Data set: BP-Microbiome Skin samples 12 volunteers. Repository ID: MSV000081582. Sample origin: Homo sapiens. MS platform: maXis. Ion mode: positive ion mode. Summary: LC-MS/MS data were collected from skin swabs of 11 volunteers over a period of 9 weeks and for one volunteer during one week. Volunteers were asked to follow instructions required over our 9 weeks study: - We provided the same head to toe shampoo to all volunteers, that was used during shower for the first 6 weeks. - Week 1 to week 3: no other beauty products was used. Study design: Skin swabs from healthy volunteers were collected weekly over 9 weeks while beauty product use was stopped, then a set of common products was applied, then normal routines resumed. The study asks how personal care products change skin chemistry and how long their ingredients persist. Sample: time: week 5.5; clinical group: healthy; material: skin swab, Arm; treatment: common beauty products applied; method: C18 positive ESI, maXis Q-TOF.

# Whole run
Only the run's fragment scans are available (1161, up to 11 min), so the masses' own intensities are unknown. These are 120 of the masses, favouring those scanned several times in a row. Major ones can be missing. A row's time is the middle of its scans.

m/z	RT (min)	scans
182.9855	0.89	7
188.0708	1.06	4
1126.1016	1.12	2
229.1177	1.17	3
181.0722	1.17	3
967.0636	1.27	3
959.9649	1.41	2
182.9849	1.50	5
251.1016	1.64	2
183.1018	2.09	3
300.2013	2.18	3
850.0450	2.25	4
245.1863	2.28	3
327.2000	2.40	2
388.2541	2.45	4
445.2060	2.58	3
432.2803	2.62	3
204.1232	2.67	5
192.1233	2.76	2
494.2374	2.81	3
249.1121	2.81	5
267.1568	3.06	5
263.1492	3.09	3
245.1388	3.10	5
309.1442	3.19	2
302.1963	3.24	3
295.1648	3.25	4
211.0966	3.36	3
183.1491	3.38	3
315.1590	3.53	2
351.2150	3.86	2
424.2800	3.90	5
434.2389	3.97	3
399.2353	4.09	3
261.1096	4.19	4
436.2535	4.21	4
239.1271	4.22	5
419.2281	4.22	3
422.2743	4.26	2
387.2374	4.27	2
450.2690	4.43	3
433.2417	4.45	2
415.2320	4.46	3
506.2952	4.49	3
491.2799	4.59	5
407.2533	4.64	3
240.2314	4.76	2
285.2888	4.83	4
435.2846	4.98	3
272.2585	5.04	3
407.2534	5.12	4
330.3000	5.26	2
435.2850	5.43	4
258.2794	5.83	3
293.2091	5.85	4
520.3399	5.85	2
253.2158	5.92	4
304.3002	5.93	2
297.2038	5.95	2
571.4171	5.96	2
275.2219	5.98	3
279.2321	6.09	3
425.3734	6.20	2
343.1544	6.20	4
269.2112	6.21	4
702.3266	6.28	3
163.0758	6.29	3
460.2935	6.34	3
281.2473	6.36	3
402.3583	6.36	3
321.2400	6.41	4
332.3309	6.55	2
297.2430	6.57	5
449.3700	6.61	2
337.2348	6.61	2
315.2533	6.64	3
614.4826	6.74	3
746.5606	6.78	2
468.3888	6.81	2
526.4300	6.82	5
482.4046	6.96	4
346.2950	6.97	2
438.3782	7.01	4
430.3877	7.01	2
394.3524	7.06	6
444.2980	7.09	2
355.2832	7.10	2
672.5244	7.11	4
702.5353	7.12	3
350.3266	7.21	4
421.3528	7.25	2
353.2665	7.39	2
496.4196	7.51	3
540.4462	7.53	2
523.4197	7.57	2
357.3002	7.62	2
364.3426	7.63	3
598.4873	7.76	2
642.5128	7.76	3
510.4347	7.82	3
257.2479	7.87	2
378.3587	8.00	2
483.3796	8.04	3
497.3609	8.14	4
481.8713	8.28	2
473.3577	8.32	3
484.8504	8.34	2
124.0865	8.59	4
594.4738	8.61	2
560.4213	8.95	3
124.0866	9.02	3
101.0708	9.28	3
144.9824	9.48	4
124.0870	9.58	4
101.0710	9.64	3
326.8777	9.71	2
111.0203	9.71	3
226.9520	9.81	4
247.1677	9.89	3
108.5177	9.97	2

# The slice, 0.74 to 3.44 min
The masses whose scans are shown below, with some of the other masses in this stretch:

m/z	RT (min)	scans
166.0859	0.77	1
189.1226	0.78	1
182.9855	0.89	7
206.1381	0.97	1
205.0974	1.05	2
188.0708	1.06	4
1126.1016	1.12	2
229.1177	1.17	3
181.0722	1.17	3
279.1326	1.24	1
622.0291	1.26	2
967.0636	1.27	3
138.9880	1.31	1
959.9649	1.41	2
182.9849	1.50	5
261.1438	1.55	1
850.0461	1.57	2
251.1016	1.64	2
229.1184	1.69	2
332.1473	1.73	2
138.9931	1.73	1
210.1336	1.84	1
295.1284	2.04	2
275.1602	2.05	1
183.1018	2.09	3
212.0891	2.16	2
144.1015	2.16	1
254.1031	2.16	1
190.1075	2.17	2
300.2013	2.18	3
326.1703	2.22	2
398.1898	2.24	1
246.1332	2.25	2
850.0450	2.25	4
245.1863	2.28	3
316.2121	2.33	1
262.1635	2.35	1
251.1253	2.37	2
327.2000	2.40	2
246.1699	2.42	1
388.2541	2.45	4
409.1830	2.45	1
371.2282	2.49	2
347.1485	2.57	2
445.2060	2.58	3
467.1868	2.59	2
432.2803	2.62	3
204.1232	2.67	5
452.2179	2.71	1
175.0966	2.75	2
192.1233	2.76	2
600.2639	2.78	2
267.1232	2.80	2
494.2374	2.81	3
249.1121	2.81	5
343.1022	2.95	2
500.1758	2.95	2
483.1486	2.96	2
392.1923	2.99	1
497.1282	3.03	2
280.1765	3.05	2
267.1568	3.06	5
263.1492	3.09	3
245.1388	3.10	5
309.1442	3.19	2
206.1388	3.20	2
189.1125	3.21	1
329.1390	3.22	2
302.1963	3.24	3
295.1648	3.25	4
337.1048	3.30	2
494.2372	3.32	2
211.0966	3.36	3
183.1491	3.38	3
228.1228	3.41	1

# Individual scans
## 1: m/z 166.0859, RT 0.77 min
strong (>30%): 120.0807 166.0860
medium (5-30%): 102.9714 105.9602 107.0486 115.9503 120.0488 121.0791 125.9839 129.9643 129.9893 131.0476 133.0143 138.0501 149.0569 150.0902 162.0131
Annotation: Likely formula C9H11NO2 ([M+H]+, ion C9H12NO2+).
Candidates, with the chance of each:
Cinnamic acid, O=C(O)C=Cc1ccccc1 as [M+NH4]+ (17%)
Phenylalanine, NC(Cc1ccccc1)C(=O)O as [M+H]+ (7%)
not listed (76%)
Peak assignments:
107.0486 C7H7O+ loss of C2H5NO
120.0807 C8H10N+ loss of CH2O2
131.0476 C9H7O+ loss of H2O + NH3
166.0860 C9H12NO2+ (precursor)

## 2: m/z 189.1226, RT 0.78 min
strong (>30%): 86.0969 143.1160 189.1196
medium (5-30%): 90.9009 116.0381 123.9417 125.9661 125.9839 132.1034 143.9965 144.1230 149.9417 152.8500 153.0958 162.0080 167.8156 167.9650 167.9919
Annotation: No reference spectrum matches. No confident formula. Neutral losses: CH2O2 to 143.1160. Small ions: 144.1230 C5H14N5+, 86.0969 C5H12N+. Possible markers: 86.0969 (leucine or isoleucine immonium).

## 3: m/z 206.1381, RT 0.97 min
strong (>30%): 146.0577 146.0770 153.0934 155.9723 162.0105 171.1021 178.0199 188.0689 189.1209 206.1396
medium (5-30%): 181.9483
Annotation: Ion formula C9H20NO4+; adduct and structure open. This scan alone may not settle the call. Some main peaks are unassigned, so the spectrum may be mixed.

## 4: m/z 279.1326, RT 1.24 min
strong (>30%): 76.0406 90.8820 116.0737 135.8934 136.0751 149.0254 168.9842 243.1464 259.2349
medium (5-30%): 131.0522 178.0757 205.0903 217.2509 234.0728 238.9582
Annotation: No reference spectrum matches. No confident formula. Neutral losses: C2H7N to 234.0728. Small ions: 76.0406 C2H6NO2+.

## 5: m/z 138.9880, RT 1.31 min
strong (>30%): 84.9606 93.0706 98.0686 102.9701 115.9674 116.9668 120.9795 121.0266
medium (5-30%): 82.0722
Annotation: Likely inorganic or metal-containing ion. This scan alone may not settle the call.

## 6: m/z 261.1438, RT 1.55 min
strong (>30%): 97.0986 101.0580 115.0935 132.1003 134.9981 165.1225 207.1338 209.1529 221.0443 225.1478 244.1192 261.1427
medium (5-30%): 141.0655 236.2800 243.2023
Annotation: Ion formula C11H21N2O5+; adduct and structure open. This scan alone may not settle the call.

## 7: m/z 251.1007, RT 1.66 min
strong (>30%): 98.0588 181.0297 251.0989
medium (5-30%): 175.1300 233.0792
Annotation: Ion formula C10H16N2NaO4+; adduct and structure open. This ion alone may not settle the call.

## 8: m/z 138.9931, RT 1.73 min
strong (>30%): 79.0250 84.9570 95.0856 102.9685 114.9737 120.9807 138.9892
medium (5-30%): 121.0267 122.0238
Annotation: Probably not a sample metabolite as such: calcium adduct ion, CaCH7O5+. This scan alone may not settle the call.

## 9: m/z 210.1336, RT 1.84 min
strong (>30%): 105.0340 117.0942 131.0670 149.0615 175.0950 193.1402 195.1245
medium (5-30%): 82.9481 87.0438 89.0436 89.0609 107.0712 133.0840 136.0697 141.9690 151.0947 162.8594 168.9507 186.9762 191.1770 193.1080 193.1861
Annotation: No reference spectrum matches. No confident formula. Neutral losses: NH3 to 193.1080, H2O + NH3 to 175.0950. Small ions: 89.0609 C4H9O2+. Possible markers: 89.0609 (polyethylene glycol unit).

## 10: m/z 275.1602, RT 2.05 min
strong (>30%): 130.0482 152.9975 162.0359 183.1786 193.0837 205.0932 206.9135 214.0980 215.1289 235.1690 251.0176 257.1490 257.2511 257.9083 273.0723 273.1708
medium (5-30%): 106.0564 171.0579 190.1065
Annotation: Best ion formula, uncertain: C12H23N2O5+. This scan alone may not settle the call. Some main peaks are unassigned, so the spectrum may be mixed.

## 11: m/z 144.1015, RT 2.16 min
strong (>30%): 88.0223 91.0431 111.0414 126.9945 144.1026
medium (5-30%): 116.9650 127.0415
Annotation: Best ion formula, uncertain: C7H14NO2+. This scan alone may not settle the call. Some main peaks are unassigned, so the spectrum may be mixed.

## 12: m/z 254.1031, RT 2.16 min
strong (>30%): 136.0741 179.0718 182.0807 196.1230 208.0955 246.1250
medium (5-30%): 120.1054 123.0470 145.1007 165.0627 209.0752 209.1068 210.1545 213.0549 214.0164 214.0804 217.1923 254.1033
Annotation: Likely formula C12H15NO5 ([M+H]+, ion C12H16NO5+).
Candidates for C12H15NO5 [M+H]+, with the chance of each:
N-Lactoyl-tyrosine (N-Lac-Tyr), CC(O)C(=O)NC(Cc1ccc(O)cc1)C(=O)O (14%)
COCC(=O)NC(Cc1ccc(O)cc1)C(=O)O (3%)
not listed (83%)
Peak assignments:
136.0741 C8H10NO+
145.1007 C11H13+
182.0807 C9H12NO3+ loss of C3H4O2
208.0955 C11H14NO3+ loss of CH2O2
254.1033 C12H16NO5+ (precursor)

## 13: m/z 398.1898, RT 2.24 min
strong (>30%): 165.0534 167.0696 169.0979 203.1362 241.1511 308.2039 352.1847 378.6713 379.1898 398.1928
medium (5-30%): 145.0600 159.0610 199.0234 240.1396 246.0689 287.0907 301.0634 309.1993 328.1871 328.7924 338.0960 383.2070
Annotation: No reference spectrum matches. No confident formula. Neutral losses: CH2O2 to 352.1847. Small ions: 145.0600 C5H9N2O3+.

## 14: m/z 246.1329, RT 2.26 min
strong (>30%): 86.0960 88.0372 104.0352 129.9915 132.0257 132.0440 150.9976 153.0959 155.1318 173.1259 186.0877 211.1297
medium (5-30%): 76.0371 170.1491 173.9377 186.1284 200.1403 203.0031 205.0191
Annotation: Best ion formula, uncertain: C11H20NO5+. This spectrum alone may not be enough to confirm it.

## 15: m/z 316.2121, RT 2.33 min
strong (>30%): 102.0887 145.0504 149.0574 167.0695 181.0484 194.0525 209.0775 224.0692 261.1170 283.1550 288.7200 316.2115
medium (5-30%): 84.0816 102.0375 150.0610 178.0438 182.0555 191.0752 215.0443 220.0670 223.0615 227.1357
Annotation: Best ion formula, uncertain: C16H30NO5+. This spectrum alone may not be enough to confirm it. Some main peaks are unassigned, so the spectrum may be mixed.

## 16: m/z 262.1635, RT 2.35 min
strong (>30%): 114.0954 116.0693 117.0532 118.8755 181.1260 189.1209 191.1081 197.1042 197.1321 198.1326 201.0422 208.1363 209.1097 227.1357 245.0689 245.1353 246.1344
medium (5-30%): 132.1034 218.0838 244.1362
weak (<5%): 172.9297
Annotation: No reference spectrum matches. No confident formula. Neutral losses: NH3 to 245.1353. Small ions: 117.0532 C5H9O3+, 116.0693 C5H10NO2+.

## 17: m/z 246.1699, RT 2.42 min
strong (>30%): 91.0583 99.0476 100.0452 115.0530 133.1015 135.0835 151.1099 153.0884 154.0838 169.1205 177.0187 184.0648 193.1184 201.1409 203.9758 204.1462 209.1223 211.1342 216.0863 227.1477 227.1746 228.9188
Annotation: Best ion formula, uncertain: C12H24NO4+. Some main peaks are unassigned, so the spectrum may be mixed.

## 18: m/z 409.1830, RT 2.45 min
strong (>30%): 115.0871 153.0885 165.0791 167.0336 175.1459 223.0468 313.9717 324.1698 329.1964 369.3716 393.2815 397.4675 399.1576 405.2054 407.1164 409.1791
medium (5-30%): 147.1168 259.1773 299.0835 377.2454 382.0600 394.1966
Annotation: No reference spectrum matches. No confident formula. Small ions: 147.1168 C11H15+, 115.0871 C5H11N2O+.

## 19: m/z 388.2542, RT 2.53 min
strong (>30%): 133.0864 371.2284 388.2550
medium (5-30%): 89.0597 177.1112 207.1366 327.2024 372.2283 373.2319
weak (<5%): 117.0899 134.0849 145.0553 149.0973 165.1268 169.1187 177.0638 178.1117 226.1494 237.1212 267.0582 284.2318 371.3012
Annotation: [M+NH4]+ of C16H34O9, probably Octaethylene glycol, OCCOCCOCCOCCOCCOCCOCCOCCO. Likely class: Organooxygen compounds.
Candidates for C16H34O9 [M+NH4]+, with the chance of each:
Octaethylene glycol, OCCOCCOCCOCCOCCOCCOCCOCCO (79%)
not listed (21%)
Peak assignments:
89.0597 C4H9O2+
133.0864 C6H13O3+
165.1268 C11H17O+
177.1112 C8H17O4+
207.1366 C13H19O2+
327.2024 C14H31O8+ loss of C2H7NO
371.2284 C16H35O9+ loss of NH3
388.2550 C16H38NO9+ (precursor)

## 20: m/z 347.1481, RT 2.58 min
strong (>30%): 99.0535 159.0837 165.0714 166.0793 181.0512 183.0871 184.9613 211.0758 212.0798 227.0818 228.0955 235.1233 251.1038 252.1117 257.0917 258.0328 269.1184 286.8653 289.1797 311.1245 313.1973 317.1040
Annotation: Best ion formula, uncertain: C19H23O6+. This scan alone may not settle the call. Some main peaks are unassigned, so the spectrum may be mixed.

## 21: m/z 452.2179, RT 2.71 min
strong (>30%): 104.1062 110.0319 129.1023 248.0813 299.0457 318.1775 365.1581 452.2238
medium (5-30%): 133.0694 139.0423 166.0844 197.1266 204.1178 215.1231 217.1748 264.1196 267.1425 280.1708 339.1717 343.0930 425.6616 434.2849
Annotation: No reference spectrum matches. No confident formula. Small ions: 104.1062 C5H14NO+. Possible markers: 104.1062 (choline).

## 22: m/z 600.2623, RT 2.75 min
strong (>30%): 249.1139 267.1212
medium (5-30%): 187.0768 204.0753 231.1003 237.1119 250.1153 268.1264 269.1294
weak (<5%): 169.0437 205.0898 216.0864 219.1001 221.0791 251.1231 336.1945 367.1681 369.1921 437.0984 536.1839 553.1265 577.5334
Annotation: Ion formula C28H42NO13+; adduct and structure open. Likely class: Lignan glycosides.
Peak assignments:
187.0768 C12H11O2+
231.1003 C14H15O3+
237.1119 C13H17O4+
267.1212 C14H19O5+

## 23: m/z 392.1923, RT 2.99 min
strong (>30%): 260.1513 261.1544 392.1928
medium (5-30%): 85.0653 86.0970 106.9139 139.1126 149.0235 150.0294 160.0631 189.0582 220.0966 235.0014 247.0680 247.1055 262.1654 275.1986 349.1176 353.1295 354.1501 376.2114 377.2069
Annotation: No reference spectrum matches. No confident formula. Neutral losses: C5H8O4 to 260.1513. Small ions: 139.1126 C9H15O+, 86.0970 C5H12N+. Possible markers: 86.0970 (leucine or isoleucine immonium).

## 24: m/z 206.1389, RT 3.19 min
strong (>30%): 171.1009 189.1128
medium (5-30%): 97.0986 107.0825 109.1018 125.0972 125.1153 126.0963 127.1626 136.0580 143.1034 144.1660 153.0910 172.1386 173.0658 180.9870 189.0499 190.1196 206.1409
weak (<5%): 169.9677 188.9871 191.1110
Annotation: [M+NH4]+ of C9H16O4, probably Azelaic acid, O=C(O)CCCCCCCC(=O)O. Likely class: Fatty Acyls. This scan alone may not settle the call.
Candidates for C9H16O4 [M+NH4]+, with the chance of each:
Azelaic acid, O=C(O)CCCCCCCC(=O)O (80%)
not listed (20%)
Peak assignments:
109.1018 C8H13+
125.0972 C8H13O+
153.0910 C9H13O2+ loss of 2 H2O + NH3
171.1009 C9H15O3+ loss of H2O + NH3
189.1128 C9H17O4+ loss of NH3
206.1409 C9H20NO4+ (precursor)

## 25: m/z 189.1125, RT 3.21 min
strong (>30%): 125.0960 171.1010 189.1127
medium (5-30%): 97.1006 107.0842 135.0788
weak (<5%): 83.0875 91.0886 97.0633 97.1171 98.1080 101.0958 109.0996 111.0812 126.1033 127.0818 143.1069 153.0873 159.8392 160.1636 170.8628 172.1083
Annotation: Comes out with scan 24, and the two masses fit one molecule, C9H16O4, as [M+NH4]+ there and [M+H]+ here. Formula C9H16O4, ion [M+H]+. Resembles Azelaic acid (OC(=O)CCCCCCCC(=O)O) but not peak for peak; possibly an isomer. Shorthand FA 9:1;O2. Class: Lipids and lipid-like molecules > Fatty Acyls.
Peak assignments:
97.0633 C6H9O+ loss of C3H8O3
97.1006 C7H13+ loss of C2H4O4
101.0958 C6H13O+ loss of C3H4O3
107.0842 C8H11+
111.0812 C7H11O+ loss of C2H6O3
125.0960 C8H13O+ loss of CH2O2 + H2O
143.1069 C8H15O2+ loss of CH2O2
171.1010 C9H15O3+ loss of H2O
189.1127 C9H17O4+ (precursor)

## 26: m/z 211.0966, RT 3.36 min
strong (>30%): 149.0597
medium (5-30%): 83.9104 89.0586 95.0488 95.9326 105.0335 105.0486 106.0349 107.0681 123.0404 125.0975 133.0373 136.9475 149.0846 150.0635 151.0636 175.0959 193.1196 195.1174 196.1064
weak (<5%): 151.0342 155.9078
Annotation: [M+H]+ of C11H14O4; best candidate, uncertain: 2-(2-Hydroxyethoxy)ethyl benzoate, O=C(OCCOCCO)c1ccccc1. Likely class: Benzene and substituted derivatives. This scan alone may not settle the call.
Candidates for C11H14O4 [M+H]+, with the chance of each:
2-(2-Hydroxyethoxy)ethyl benzoate, O=C(OCCOCCO)c1ccccc1 (58%)
not listed (42%)
Peak assignments:
89.0586 C4H9O2+
95.0488 C6H7O+
105.0335 C7H5O+
149.0597 C9H9O2+ loss of C2H6O2

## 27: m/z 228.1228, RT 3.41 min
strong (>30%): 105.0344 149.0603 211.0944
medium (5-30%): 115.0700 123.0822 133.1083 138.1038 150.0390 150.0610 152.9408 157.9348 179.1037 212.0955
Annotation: Appears at about the same time as scan 26, and the two masses fit one molecule, C11H14O4, as [M+H]+ there and [M+NH4]+ here. So this ion is probably C11H18NO4+.
Peak assignments:
105.0344 C7H5O+
149.0603 C9H9O2+
211.0944 C11H15O4+ loss of NH3

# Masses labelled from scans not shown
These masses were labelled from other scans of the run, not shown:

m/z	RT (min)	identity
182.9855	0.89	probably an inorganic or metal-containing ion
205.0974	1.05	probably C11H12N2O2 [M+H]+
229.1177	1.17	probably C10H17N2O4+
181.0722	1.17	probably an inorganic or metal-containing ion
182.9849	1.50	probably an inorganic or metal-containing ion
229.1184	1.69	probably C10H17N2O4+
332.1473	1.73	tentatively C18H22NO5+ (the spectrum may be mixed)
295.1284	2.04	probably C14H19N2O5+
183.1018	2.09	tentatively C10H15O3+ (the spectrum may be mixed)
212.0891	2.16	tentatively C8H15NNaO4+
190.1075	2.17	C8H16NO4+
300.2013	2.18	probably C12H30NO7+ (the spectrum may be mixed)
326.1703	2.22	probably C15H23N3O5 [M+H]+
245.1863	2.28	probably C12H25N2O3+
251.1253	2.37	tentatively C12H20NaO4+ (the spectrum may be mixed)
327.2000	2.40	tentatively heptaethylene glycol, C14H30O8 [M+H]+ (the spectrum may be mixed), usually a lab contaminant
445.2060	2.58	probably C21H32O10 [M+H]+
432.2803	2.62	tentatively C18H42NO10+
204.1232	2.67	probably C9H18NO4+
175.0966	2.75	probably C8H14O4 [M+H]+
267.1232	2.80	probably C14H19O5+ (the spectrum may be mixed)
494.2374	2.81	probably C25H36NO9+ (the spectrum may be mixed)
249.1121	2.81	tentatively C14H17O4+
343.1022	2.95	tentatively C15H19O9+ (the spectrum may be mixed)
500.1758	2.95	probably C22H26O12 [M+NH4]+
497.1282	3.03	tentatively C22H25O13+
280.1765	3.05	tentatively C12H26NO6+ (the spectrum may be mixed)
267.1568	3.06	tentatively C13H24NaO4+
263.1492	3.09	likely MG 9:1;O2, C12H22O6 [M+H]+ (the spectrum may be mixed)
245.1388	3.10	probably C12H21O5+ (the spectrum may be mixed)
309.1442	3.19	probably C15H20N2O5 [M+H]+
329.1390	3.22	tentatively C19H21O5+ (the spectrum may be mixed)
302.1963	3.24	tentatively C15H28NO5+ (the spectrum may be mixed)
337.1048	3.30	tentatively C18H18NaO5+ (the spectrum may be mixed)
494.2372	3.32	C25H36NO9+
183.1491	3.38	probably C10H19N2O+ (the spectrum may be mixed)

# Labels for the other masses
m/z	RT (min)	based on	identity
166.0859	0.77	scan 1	probably C9H11NO2 [M+H]+
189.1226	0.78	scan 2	no label
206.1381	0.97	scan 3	probably C9H20NO4+ (the spectrum may be mixed)
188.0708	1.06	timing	probably [M+H-NH3]+ of the molecule that gives 205.0974 (C11H12N2O2)
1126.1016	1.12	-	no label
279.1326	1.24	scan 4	no label
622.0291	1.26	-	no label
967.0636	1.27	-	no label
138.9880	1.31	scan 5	probably an inorganic or metal-containing ion
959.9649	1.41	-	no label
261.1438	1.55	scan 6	probably C11H21N2O5+
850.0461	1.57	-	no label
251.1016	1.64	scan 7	probably C10H16N2NaO4+
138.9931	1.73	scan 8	probably a calcium adduct ion
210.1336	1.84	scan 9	no label
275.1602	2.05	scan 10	tentatively C12H23N2O5+ (the spectrum may be mixed)
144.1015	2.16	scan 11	tentatively C7H14NO2+ (the spectrum may be mixed)
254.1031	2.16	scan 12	probably C12H15NO5 [M+H]+
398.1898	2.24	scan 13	no label
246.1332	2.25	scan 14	tentatively C11H20NO5+
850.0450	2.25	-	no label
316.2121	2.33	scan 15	tentatively C16H30NO5+ (the spectrum may be mixed)
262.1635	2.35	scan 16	no label
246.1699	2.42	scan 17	tentatively C12H24NO4+ (the spectrum may be mixed)
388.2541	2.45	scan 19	likely Octaethylene glycol, C16H34O9 [M+NH4]+, usually a lab contaminant
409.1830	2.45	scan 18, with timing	probably [M+K]+ of the molecule that gives 388.2541 (likely Octaethylene glycol), usually a lab contaminant
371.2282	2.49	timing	probably [M+H]+ of the molecule that gives 388.2541 (likely Octaethylene glycol), usually a lab contaminant
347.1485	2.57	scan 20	tentatively C19H23O6+ (the spectrum may be mixed)
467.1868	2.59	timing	probably [M+Na]+ of the molecule that gives 445.2060 (C21H32O10)
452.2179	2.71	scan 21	no label
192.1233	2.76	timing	probably [M+NH4]+ of the molecule that gives 175.0966 (C8H14O4)
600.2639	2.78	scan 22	C28H42NO13+
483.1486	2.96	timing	probably [M+H]+ of the molecule that gives 500.1758 (C22H26O12)
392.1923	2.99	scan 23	no label
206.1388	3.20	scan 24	likely Azelaic acid, C9H16O4 [M+NH4]+
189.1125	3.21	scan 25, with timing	probably [M+H]+ of the molecule that gives 206.1388 (likely Azelaic acid)
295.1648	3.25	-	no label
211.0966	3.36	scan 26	tentatively 2-(2-Hydroxyethoxy)ethyl benzoate, C11H14O4 [M+H]+, usually a lab contaminant
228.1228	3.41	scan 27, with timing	probably [M+NH4]+ of the molecule that gives 211.0966 (tentatively 2-(2-Hydroxyethoxy)ethyl benzoate), usually a lab contaminant

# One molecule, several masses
- At 1.05 min, 2 masses probably come from one molecule, C11H12N2O2: 205.0974 [M+H]+ and 188.0708 [M+H-NH3]+.
- At 2.45 min, 3 masses probably come from one molecule, likely Octaethylene glycol (C16H34O9), usually a lab contaminant: 388.2541 [M+NH4]+, 371.2282 [M+H]+ and 409.1830 [M+K]+.
- At 2.58 min, 2 masses probably come from one molecule, C21H32O10: 445.2060 [M+H]+ and 467.1868 [M+Na]+.
- At 2.75 min, 2 masses probably come from one molecule, C8H14O4: 175.0966 [M+H]+ and 192.1233 [M+NH4]+.
- At 2.95 min, 2 masses probably come from one molecule, C22H26O12: 500.1758 [M+NH4]+ and 483.1486 [M+H]+.
- At 3.20 min, 2 masses probably come from one molecule, likely Azelaic acid (C9H16O4): 206.1388 [M+NH4]+ and 189.1125 [M+H]+.
- At 3.36 min, 2 masses probably come from one molecule, tentatively 2-(2-Hydroxyethoxy)ethyl benzoate (C11H14O4), usually a lab contaminant: 211.0966 [M+H]+ and 228.1228 [M+NH4]+.